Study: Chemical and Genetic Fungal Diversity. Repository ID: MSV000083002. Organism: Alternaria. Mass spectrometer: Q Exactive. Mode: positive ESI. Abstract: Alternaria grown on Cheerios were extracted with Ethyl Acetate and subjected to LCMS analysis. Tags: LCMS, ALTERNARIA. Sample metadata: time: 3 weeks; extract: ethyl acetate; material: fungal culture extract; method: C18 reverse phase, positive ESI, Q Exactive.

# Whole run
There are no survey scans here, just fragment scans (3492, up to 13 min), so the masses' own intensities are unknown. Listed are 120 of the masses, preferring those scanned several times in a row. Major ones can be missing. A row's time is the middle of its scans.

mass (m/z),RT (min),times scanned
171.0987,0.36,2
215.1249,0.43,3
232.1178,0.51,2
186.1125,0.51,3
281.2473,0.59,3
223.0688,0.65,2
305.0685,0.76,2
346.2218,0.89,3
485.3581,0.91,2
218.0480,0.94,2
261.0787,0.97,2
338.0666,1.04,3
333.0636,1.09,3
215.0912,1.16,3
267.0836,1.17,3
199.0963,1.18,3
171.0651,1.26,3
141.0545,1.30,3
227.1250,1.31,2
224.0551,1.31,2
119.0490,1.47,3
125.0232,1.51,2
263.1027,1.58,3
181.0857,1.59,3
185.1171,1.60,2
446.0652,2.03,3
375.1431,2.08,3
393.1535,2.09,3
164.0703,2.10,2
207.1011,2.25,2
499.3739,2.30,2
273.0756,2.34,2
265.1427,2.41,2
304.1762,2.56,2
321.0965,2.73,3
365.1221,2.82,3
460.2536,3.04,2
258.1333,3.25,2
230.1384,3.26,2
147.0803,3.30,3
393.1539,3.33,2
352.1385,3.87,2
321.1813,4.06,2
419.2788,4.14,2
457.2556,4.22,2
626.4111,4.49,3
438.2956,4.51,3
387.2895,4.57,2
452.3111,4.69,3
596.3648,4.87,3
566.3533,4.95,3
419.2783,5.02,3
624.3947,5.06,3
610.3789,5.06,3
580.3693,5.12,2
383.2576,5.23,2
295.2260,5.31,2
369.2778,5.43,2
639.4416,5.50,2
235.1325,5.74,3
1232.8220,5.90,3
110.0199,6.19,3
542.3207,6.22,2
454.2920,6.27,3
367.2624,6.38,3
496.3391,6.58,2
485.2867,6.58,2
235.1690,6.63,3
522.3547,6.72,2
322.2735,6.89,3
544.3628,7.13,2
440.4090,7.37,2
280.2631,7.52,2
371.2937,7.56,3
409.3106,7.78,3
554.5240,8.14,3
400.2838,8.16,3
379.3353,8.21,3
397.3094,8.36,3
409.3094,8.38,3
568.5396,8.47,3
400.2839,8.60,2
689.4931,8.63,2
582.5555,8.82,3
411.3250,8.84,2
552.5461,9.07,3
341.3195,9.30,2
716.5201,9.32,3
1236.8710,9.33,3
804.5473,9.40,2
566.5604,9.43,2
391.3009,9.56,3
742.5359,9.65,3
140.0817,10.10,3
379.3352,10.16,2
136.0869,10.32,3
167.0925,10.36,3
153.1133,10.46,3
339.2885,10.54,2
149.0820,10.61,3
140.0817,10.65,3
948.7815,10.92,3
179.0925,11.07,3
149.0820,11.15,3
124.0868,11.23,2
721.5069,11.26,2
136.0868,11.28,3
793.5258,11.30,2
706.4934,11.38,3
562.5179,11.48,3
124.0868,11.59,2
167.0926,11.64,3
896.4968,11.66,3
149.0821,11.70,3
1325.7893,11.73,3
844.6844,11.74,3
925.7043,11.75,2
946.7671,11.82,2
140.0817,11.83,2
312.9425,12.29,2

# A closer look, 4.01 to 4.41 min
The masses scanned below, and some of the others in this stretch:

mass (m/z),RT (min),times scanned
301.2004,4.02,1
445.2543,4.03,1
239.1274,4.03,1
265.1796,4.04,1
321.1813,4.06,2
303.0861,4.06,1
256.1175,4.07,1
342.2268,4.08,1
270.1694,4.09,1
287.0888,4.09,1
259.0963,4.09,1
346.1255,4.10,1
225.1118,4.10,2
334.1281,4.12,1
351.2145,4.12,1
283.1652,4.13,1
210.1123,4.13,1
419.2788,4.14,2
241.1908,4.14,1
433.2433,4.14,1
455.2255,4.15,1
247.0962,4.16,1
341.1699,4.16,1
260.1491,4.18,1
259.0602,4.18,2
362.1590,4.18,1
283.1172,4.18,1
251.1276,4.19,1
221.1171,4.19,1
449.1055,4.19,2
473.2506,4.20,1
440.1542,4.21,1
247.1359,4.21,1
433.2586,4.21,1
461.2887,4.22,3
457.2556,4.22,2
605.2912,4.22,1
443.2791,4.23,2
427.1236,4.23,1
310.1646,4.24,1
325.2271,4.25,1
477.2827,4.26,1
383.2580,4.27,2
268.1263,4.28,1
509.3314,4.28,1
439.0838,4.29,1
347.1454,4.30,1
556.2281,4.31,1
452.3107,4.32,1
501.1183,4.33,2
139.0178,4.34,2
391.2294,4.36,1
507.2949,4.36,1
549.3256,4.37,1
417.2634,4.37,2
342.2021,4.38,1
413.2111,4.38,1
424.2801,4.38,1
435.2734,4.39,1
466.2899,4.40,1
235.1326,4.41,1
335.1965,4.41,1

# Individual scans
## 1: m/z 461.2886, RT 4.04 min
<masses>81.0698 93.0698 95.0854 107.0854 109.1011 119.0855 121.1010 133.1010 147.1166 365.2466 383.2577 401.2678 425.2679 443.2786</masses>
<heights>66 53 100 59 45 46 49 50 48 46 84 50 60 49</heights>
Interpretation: Ion formula C27H41O6+; adduct and structure open. (p = 1.00).
Peaks:
  m/z 81.0698 C6H9+
  m/z 93.0698 C7H9+
  m/z 95.0854 C7H11+
  m/z 107.0854 C8H11+
  m/z 109.1011 C8H13+
  m/z 119.0855 C9H11+
  m/z 121.1010 C9H13+
  m/z 133.1010 C10H13+
  m/z 147.1166 C11H15+
  m/z 365.2466 C25H33O2+
  m/z 383.2577 C25H35O3+
  m/z 401.2678 C25H37O4+
  m/z 425.2679 C27H37O4+
  m/z 443.2786 C27H39O5+

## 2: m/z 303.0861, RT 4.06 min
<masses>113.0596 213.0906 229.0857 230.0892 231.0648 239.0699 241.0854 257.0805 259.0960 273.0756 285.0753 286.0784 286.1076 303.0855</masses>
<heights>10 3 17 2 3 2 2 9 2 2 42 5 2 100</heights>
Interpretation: Likely formula C16H14O6 ([M+H]+, ion C16H15O6+). (p = 0.94).
Peaks:
  m/z 113.0596 C6H9O2+
  m/z 213.0906 C14H13O2+
  m/z 229.0857 C14H13O3+
  m/z 231.0648 C13H11O4+
  m/z 239.0699 C15H11O3+
  m/z 241.0854 C15H13O3+
  m/z 257.0805 C15H13O4+
  m/z 259.0960 C15H15O4+
  m/z 273.0756 C15H13O5+
  m/z 285.0753 C16H13O5+
  m/z 303.0855 C16H15O6+ precursor

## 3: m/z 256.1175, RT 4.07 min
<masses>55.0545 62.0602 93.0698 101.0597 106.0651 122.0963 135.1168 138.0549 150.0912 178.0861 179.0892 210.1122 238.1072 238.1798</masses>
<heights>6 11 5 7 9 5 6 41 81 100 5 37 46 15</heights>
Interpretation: Likely formula C12H17NO5 ([M+H]+, ion C12H18NO5+). (p = 0.96).
Peaks:
  m/z 55.0545 C4H7+
  m/z 62.0602 C2H8NO+
  m/z 93.0698 C7H9+
  m/z 101.0597 C5H9O2+
  m/z 106.0651 C7H8N+
  m/z 122.0963 C8H12N+
  m/z 135.1168 C10H15+
  m/z 138.0549 C7H8NO2+
  m/z 150.0912 C9H12NO+
  m/z 178.0861 C10H12NO2+
  m/z 210.1122 C11H16NO3+
  m/z 238.1072 C12H16NO4+

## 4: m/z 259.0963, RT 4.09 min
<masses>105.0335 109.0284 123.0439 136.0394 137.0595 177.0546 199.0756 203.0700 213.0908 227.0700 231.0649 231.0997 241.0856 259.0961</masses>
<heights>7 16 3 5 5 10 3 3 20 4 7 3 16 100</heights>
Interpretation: Ion formula C15H15O4+; adduct and structure open. (p = 1.00).
Peaks:
  m/z 105.0335 C7H5O+
  m/z 109.0284 C6H5O2+
  m/z 123.0439 C7H7O2+
  m/z 137.0595 C8H9O2+
  m/z 177.0546 C10H9O3+
  m/z 199.0756 C13H11O2+
  m/z 203.0700 C12H11O3+
  m/z 213.0908 C14H13O2+
  m/z 227.0700 C14H11O3+
  m/z 231.0649 C13H11O4+
  m/z 241.0856 C15H13O3+
  m/z 259.0961 C15H15O4+ precursor

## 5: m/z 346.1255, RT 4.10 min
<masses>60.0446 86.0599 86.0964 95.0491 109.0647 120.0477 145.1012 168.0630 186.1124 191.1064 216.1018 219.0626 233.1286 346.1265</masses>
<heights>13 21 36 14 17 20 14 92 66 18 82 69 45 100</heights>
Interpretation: Likely formula C16H21NO6 ([M+Na]+, ion C16H21NNaO6+). (p = 0.98).
Peaks:
  m/z 60.0446 C2H6NO+
  m/z 86.0599 C4H8NO+
  m/z 86.0964 C5H12N+
  m/z 95.0491 C6H7O+
  m/z 109.0647 C7H9O+
  m/z 145.1012 C11H13+
  m/z 168.0630 C6H11NNaO3+
  m/z 186.1124 C9H16NO3+
  m/z 191.1064 C12H15O2+
  m/z 216.1018 C13H14NO2+
  m/z 219.0626 C10H12NaO4+
  m/z 346.1265 C16H21NNaO6+ precursor

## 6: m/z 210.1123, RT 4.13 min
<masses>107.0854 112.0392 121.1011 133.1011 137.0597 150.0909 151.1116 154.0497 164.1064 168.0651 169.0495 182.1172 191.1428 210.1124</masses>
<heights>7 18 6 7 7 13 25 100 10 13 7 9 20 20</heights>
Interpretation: Ion formula C11H16NO3+; adduct and structure open. (p = 0.99).
Peaks:
  m/z 107.0854 C8H11+
  m/z 112.0392 C5H6NO2+
  m/z 121.1011 C9H13+
  m/z 133.1011 C10H13+
  m/z 137.0597 C8H9O2+
  m/z 150.0909 C9H12NO+
  m/z 151.1116 C10H15O+
  m/z 154.0497 C7H8NO3+
  m/z 164.1064 C10H14NO+
  m/z 168.0651 C8H10NO3+
  m/z 182.1172 C10H16NO2+
  m/z 210.1124 C11H16NO3+ precursor

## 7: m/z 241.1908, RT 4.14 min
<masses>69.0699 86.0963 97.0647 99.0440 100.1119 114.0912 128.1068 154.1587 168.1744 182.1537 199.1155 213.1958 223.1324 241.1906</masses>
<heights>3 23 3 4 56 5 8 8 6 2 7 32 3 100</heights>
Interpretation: Ion formula C13H25N2O2+; adduct and structure open. (p = 1.00). Class: Carboxylic acids and derivatives.
Peaks:
  m/z 69.0699 C5H9+
  m/z 86.0963 C5H12N+
  m/z 97.0647 C6H9O+
  m/z 99.0440 C5H7O2+
  m/z 100.1119 C6H14N+
  m/z 114.0912 C6H12NO+
  m/z 128.1068 C7H14NO+
  m/z 154.1587 C10H20N+
  m/z 168.1744 C11H22N+
  m/z 182.1537 C11H20NO+
  m/z 213.1958 C12H25N2O+
  m/z 241.1906 C13H25N2O2+ precursor

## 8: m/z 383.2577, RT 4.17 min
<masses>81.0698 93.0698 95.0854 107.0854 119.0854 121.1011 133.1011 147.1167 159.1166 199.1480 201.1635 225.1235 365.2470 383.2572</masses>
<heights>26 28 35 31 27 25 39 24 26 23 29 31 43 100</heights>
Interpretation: Neutral losses: H2O to 365.2470. Fragments with one fitting formula: 159.1166 C12H15+, 147.1167 C11H15+, 133.1011 C10H13+, 121.1011 C9H13+, 119.0854 C9H11+, 107.0854 C8H11+, 95.0854 C7H11+, 93.0698 C7H9+, 81.0698 C6H9+.

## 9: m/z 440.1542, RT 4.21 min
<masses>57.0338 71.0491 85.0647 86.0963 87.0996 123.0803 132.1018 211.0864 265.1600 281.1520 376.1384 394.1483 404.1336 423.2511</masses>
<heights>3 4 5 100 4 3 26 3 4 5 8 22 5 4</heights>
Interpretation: Likely formula C20H25NO10 ([M+H]+, ion C20H26NO10+). (p = 0.93). Class: Carboxylic acids and derivatives.
Peaks:
  m/z 85.0647 C5H9O+
  m/z 86.0963 C5H12N+
  m/z 132.1018 C6H14NO2+
  m/z 376.1384 C19H22NO7+
  m/z 394.1483 C19H24NO8+
  m/z 404.1336 C20H22NO8+

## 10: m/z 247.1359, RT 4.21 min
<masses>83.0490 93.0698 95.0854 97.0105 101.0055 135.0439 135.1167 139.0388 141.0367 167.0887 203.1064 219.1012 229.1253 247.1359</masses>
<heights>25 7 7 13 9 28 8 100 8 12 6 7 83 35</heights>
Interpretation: Ion formula probably C12H23O3S+. A better scan would help confirm this. (p = 0.74).
Peaks:
  m/z 83.0490 C5H7O+
  m/z 93.0698 C7H9+
  m/z 95.0854 C7H11+
  m/z 97.0105 C5H5S+
  m/z 101.0055 C4H5OS+
  m/z 135.1167 C10H15+
  m/z 167.0887 C10H15S+
  m/z 229.1253 C12H21O2S+
  m/z 247.1359 C12H23O3S+ precursor

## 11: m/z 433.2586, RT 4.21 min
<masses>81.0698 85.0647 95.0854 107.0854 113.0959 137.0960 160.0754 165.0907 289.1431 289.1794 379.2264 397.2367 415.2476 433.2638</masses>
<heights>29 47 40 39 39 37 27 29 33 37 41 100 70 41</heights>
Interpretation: Neutral losses: H2O to 415.2476, 2 H2O to 397.2367, 3 H2O to 379.2264. Fragments with one fitting formula: 137.0960 C9H13O+, 113.0959 C7H13O+, 107.0854 C8H11+, 95.0854 C7H11+, 85.0647 C5H9O+, 81.0698 C6H9+.

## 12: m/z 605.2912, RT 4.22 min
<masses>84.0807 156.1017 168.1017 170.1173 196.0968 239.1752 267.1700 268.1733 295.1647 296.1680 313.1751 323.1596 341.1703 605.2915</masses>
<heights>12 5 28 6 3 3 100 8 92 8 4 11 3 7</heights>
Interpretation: Fragments with one fitting formula: 170.1173 C9H16NO2+, 84.0807 C5H10N+.

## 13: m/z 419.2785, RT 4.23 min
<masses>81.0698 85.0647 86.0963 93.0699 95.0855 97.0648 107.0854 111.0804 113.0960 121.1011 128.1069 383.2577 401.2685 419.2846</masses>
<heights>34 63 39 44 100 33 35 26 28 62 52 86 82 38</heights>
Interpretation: Neutral losses: H2O to 401.2685, 2 H2O to 383.2577. Fragments with one fitting formula: 128.1069 C7H14NO+, 121.1011 C9H13+, 113.0960 C7H13O+, 111.0804 C7H11O+, 107.0854 C8H11+, 97.0648 C6H9O+, 95.0855 C7H11+, 93.0699 C7H9+, 86.0963 C5H12N+, 85.0647 C5H9O+, 81.0698 C6H9+.

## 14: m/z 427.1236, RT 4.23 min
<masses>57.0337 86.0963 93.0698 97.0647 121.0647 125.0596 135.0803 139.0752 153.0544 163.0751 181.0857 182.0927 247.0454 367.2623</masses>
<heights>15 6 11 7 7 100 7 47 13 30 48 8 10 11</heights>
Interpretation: Ion formula probably C20H27O6S2+. This ion alone may not settle the call. (p = 0.70).
Peaks:
  m/z 57.0337 C3H5O+
  m/z 93.0698 C7H9+
  m/z 97.0647 C6H9O+
  m/z 121.0647 C8H9O+
  m/z 125.0596 C7H9O2+
  m/z 135.0803 C9H11O+
  m/z 139.0752 C8H11O2+
  m/z 153.0544 C8H9O3+
  m/z 163.0751 C10H11O2+
  m/z 181.0857 C10H13O3+
  m/z 247.0454 C10H15O3S2+

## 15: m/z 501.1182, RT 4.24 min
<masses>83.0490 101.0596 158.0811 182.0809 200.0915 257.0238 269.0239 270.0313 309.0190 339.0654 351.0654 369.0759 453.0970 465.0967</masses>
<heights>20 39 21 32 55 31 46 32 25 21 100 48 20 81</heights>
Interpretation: Ion formula probably C28H21O9+. May be an in-source fragment. (p = 0.77).
Peaks:
  m/z 83.0490 C5H7O+
  m/z 101.0596 C5H9O2+
  m/z 369.0759 C23H13O5+
  m/z 453.0970 C27H17O7+
  m/z 465.0967 C28H17O7+

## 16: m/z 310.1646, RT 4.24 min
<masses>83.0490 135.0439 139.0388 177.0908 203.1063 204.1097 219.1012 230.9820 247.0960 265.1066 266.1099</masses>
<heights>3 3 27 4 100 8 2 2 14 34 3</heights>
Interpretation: Likely formula C16H20O5 ([M+NH4]+, ion C16H24NO5+). (p = 0.86).
Peaks:
  m/z 139.0388 C7H7O3+
  m/z 177.0908 C11H13O2+
  m/z 203.1063 C13H15O2+
  m/z 247.0960 C14H15O4+
  m/z 265.1066 C14H17O5+

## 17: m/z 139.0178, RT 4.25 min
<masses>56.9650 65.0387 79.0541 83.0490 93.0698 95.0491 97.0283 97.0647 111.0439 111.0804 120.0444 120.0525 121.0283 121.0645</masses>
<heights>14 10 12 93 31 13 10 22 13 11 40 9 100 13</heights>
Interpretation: Likely calcium adduct ion: CaC4H7N2O+. A better scan would help confirm this. (p = 0.77)

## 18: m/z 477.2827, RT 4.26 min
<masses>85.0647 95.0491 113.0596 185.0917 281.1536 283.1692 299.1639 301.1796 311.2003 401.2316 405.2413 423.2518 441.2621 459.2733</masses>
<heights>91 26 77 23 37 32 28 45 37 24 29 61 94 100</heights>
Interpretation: Likely formula C27H40O7 ([M+H]+, ion C27H41O7+). (p = 0.76).
Peaks:
  m/z 85.0647 C5H9O+
  m/z 95.0491 C6H7O+
  m/z 113.0596 C6H9O2+
  m/z 283.1692 C19H23O2+
  m/z 299.1639 C19H23O3+
  m/z 301.1796 C19H25O3+
  m/z 311.2003 C21H27O2+
  m/z 401.2316 C24H33O5+
  m/z 405.2413 C27H33O3+
  m/z 423.2518 C27H35O4+
  m/z 441.2621 C27H37O5+
  m/z 459.2733 C27H39O6+

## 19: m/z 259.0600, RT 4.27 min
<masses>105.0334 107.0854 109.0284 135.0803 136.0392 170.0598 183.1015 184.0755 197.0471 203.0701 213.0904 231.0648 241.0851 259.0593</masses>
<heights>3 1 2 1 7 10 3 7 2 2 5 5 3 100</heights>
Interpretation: Neutral losses: CO to 231.0648. Fragments with one fitting formula: 109.0284 C6H5O2+.

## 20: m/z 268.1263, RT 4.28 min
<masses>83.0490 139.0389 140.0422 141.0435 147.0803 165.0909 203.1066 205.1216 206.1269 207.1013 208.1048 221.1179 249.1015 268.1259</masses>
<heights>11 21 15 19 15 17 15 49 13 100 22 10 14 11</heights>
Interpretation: Fragments with one fitting formula: 83.0490 C5H7O+.

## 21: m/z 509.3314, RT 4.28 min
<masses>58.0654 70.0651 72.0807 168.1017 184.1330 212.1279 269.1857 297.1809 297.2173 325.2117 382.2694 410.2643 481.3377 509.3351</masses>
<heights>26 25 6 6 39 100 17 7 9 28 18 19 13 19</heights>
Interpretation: Likely formula C26H44N4O6 ([M+H]+, ion C26H45N4O6+). (p = 1.00). Class: Peptidomimetics.
Peaks:
  m/z 58.0654 C3H8N+
  m/z 70.0651 C4H8N+
  m/z 72.0807 C4H10N+
  m/z 168.1017 C9H14NO2+
  m/z 184.1330 C10H18NO2+
  m/z 212.1279 C11H18NO3+
  m/z 269.1857 C14H25N2O3+
  m/z 297.1809 C15H25N2O4+
  m/z 297.2173 C16H29N2O3+
  m/z 325.2117 C17H29N2O4+
  m/z 382.2694 C20H36N3O4+
  m/z 410.2643 C21H36N3O5+
  m/z 481.3377 C25H45N4O5+
  m/z 509.3351 C26H45N4O6+ precursor

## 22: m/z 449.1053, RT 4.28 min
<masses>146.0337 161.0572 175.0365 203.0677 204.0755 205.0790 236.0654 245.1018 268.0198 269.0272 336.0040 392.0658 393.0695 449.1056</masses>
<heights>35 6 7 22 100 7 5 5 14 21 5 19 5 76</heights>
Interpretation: Likely formula C20H26O6S2 ([M+Na]+, ion C20H26NaO6S2+). (p = 0.72).
Peaks:
  m/z 146.0337 C7H7NaO2+•
  m/z 161.0572 C8H10NaO2+
  m/z 175.0365 C8H8NaO3+
  m/z 203.0677 C10H12NaO3+
  m/z 204.0755 C10H13NaO3+•
  m/z 268.0198 C10H13NaO3S2+•
  m/z 269.0272 C10H14NaO3S2+
  m/z 449.1056 C20H26NaO6S2+ precursor

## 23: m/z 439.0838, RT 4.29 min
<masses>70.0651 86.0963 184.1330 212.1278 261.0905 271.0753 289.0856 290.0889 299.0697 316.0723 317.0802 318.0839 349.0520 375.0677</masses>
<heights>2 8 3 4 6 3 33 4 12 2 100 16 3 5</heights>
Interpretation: Ion formula probably C23H19O7S+. (p = 0.62).
Peaks:
  m/z 261.0905 C18H13O2+
  m/z 289.0856 C19H13O3+
  m/z 299.0697 C20H11O3+
  m/z 317.0802 C20H13O4+
  m/z 375.0677 C22H15O4S+

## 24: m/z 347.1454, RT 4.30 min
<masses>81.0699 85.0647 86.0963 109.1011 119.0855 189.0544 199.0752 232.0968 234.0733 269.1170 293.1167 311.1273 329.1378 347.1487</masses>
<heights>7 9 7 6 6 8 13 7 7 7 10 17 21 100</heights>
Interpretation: Fragments with one fitting formula: 119.0855 C9H11+, 109.1011 C8H13+, 86.0963 C5H12N+, 85.0647 C5H9O+, 81.0699 C6H9+.

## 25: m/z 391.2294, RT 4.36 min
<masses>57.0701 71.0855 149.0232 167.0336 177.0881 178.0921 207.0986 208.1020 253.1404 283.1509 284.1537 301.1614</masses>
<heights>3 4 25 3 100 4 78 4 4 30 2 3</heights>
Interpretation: C15H30N6O6, seen as [M+H]+. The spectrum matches Hexa(methoxymethyl)melamine, COCN(COC)c1nc(N(COC)COC)nc(N(COC)COC)n1 (MSI level 2). Belongs to Organic nitrogen compounds > Organonitrogen compounds.
Peaks:
  m/z 177.0881 C7H9N6+
  m/z 207.0986 C8H11N6O+
  m/z 301.1614 C11H21N6O4+

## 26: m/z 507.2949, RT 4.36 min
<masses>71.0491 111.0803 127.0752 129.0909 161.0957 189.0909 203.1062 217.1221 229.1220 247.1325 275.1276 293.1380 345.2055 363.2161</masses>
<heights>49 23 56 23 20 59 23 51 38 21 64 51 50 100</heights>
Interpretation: Ion formula probably C28H43O8+. (p = 0.81).
Peaks:
  m/z 71.0491 C4H7O+
  m/z 111.0803 C7H11O+
  m/z 127.0752 C7H11O2+
  m/z 129.0909 C7H13O2+
  m/z 161.0957 C11H13O+
  m/z 189.0909 C12H13O2+
  m/z 203.1062 C13H15O2+
  m/z 217.1221 C14H17O2+
  m/z 229.1220 C15H17O2+
  m/z 247.1325 C15H19O3+
  m/z 275.1276 C16H19O4+
  m/z 293.1380 C16H21O5+
  m/z 345.2055 C21H29O4+
  m/z 363.2161 C21H31O5+

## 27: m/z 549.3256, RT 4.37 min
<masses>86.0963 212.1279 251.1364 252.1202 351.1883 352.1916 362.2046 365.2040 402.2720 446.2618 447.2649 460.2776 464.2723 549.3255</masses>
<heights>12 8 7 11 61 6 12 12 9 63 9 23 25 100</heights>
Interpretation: Ion formula probably C26H46N4NaO7+. (p = 0.59).
Peaks:
  m/z 86.0963 C5H12N+
  m/z 212.1279 C11H18NO3+
  m/z 251.1364 C11H20N2NaO3+
  m/z 252.1202 C11H19NNaO4+
  m/z 351.1883 C16H28N2NaO5+
  m/z 362.2046 C17H29N3NaO4+
  m/z 365.2040 C17H30N2NaO5+
  m/z 402.2720 C21H37N3NaO3+
  m/z 446.2618 C22H37N3NaO5+
  m/z 460.2776 C23H39N3NaO5+
  m/z 464.2723 C22H39N3NaO6+
  m/z 549.3255 C26H46N4NaO7+ precursor

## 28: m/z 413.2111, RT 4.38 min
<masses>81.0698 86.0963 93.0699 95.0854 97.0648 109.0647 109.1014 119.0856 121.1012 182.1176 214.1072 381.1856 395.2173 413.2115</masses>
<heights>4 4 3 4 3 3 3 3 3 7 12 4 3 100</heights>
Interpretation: Appears at about the same time as scan 25, and together they fit one molecule, C15H30N6O6, as [M+H]+ there and [M+Na]+ here. Without that clue: Neutral losses: CH4O to 381.1856. Fragments with one fitting formula: 121.1012 C9H13+, 119.0856 C9H11+, 109.1014 C8H13+, 109.0647 C7H9O+, 97.0648 C6H9O+, 95.0854 C7H11+, 93.0699 C7H9+, 86.0963 C5H12N+, 81.0698 C6H9+.

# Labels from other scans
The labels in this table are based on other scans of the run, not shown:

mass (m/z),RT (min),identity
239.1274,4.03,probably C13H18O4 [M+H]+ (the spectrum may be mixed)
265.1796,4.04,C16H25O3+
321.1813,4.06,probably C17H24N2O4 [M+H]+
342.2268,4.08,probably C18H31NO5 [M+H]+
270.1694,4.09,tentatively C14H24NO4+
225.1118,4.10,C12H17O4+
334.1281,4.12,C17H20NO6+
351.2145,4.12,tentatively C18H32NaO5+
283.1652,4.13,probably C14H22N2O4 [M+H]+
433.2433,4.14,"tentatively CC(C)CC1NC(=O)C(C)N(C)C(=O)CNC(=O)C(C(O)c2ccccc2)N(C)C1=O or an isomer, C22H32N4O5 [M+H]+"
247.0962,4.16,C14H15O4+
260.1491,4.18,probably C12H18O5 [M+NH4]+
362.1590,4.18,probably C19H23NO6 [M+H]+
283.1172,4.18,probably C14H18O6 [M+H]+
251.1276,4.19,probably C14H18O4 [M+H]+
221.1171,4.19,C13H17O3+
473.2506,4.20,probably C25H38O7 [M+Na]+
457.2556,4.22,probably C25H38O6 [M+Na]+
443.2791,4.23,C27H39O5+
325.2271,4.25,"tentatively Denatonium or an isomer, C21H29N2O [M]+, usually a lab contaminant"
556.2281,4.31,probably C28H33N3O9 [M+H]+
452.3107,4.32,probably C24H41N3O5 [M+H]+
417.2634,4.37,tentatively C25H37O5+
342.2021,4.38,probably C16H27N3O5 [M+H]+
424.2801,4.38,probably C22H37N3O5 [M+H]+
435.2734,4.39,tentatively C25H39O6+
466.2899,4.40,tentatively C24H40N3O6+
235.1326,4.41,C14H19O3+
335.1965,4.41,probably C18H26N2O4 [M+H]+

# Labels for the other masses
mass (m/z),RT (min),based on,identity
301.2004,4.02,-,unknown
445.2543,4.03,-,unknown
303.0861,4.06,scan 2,probably C16H14O6 [M+H]+
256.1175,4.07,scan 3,probably C12H17NO5 [M+H]+
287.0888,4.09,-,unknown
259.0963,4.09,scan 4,C15H15O4+
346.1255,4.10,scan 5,probably C16H21NO6 [M+Na]+
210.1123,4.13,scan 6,C11H16NO3+
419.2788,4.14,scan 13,unknown
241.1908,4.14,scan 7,C13H25N2O2+
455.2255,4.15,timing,probably [M+Na]+ of the molecule that gives 433.2433 (C22H32N4O5)
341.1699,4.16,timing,probably [M+NH4]+ of the molecule that gives 346.1255 (C16H21NO6)
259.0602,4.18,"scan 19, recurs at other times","unknown (perhaps background, or a peak's tail)"
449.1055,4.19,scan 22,probably C20H26O6S2 [M+Na]+
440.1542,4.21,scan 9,probably C20H25NO10 [M+H]+
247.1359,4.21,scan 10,tentatively C12H23O3S+
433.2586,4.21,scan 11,unknown
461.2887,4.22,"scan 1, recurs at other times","C27H41O6+ (perhaps background, or a peak's tail)"
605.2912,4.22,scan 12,unknown
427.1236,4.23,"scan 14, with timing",probably [M+H]+ of the molecule that gives 449.1055 (C20H26O6S2)
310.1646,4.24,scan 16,probably C16H20O5 [M+NH4]+
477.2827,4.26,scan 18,probably C27H40O7 [M+H]+
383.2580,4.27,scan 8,unknown
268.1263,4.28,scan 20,unknown
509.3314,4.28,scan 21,probably C26H44N4O6 [M+H]+
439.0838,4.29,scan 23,tentatively C23H19O7S+
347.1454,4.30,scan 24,unknown
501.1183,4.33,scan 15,tentatively C28H21O9+
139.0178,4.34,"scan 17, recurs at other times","probably a calcium adduct ion (perhaps background, or a peak's tail)"
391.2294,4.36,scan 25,"putatively Hexa(methoxymethyl)melamine, C15H30N6O6 [M+H]+, usually a lab contaminant"
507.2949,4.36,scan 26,tentatively C28H43O8+
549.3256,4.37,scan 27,tentatively C26H46N4NaO7+
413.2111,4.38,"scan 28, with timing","probably [M+Na]+ of the molecule that gives 391.2294 (putatively Hexa(methoxymethyl)melamine), usually a lab contaminant"

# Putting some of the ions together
- At 4.10 min, 2 masses probably come from one molecule, C16H21NO6: 346.1255 [M+Na]+ and 341.1699 [M+NH4]+.
- At 4.14 min, 2 masses probably come from one molecule, tentatively CC(C)CC1NC(=O)C(C)N(C)C(=O)CNC(=O)C(C(O)c2ccccc2)N(C)C1=O or an isomer (C22H32N4O5): 433.2433 [M+H]+ and 455.2255 [M+Na]+.
- At 4.19 min, 2 masses probably come from one molecule, C20H26O6S2: 449.1055 [M+Na]+ and 427.1236 [M+H]+.
- At 4.36 min, 2 masses probably come from one molecule, putatively Hexa(methoxymethyl)melamine (C15H30N6O6), usually a lab contaminant: 391.2294 [M+H]+ and 413.2111 [M+Na]+.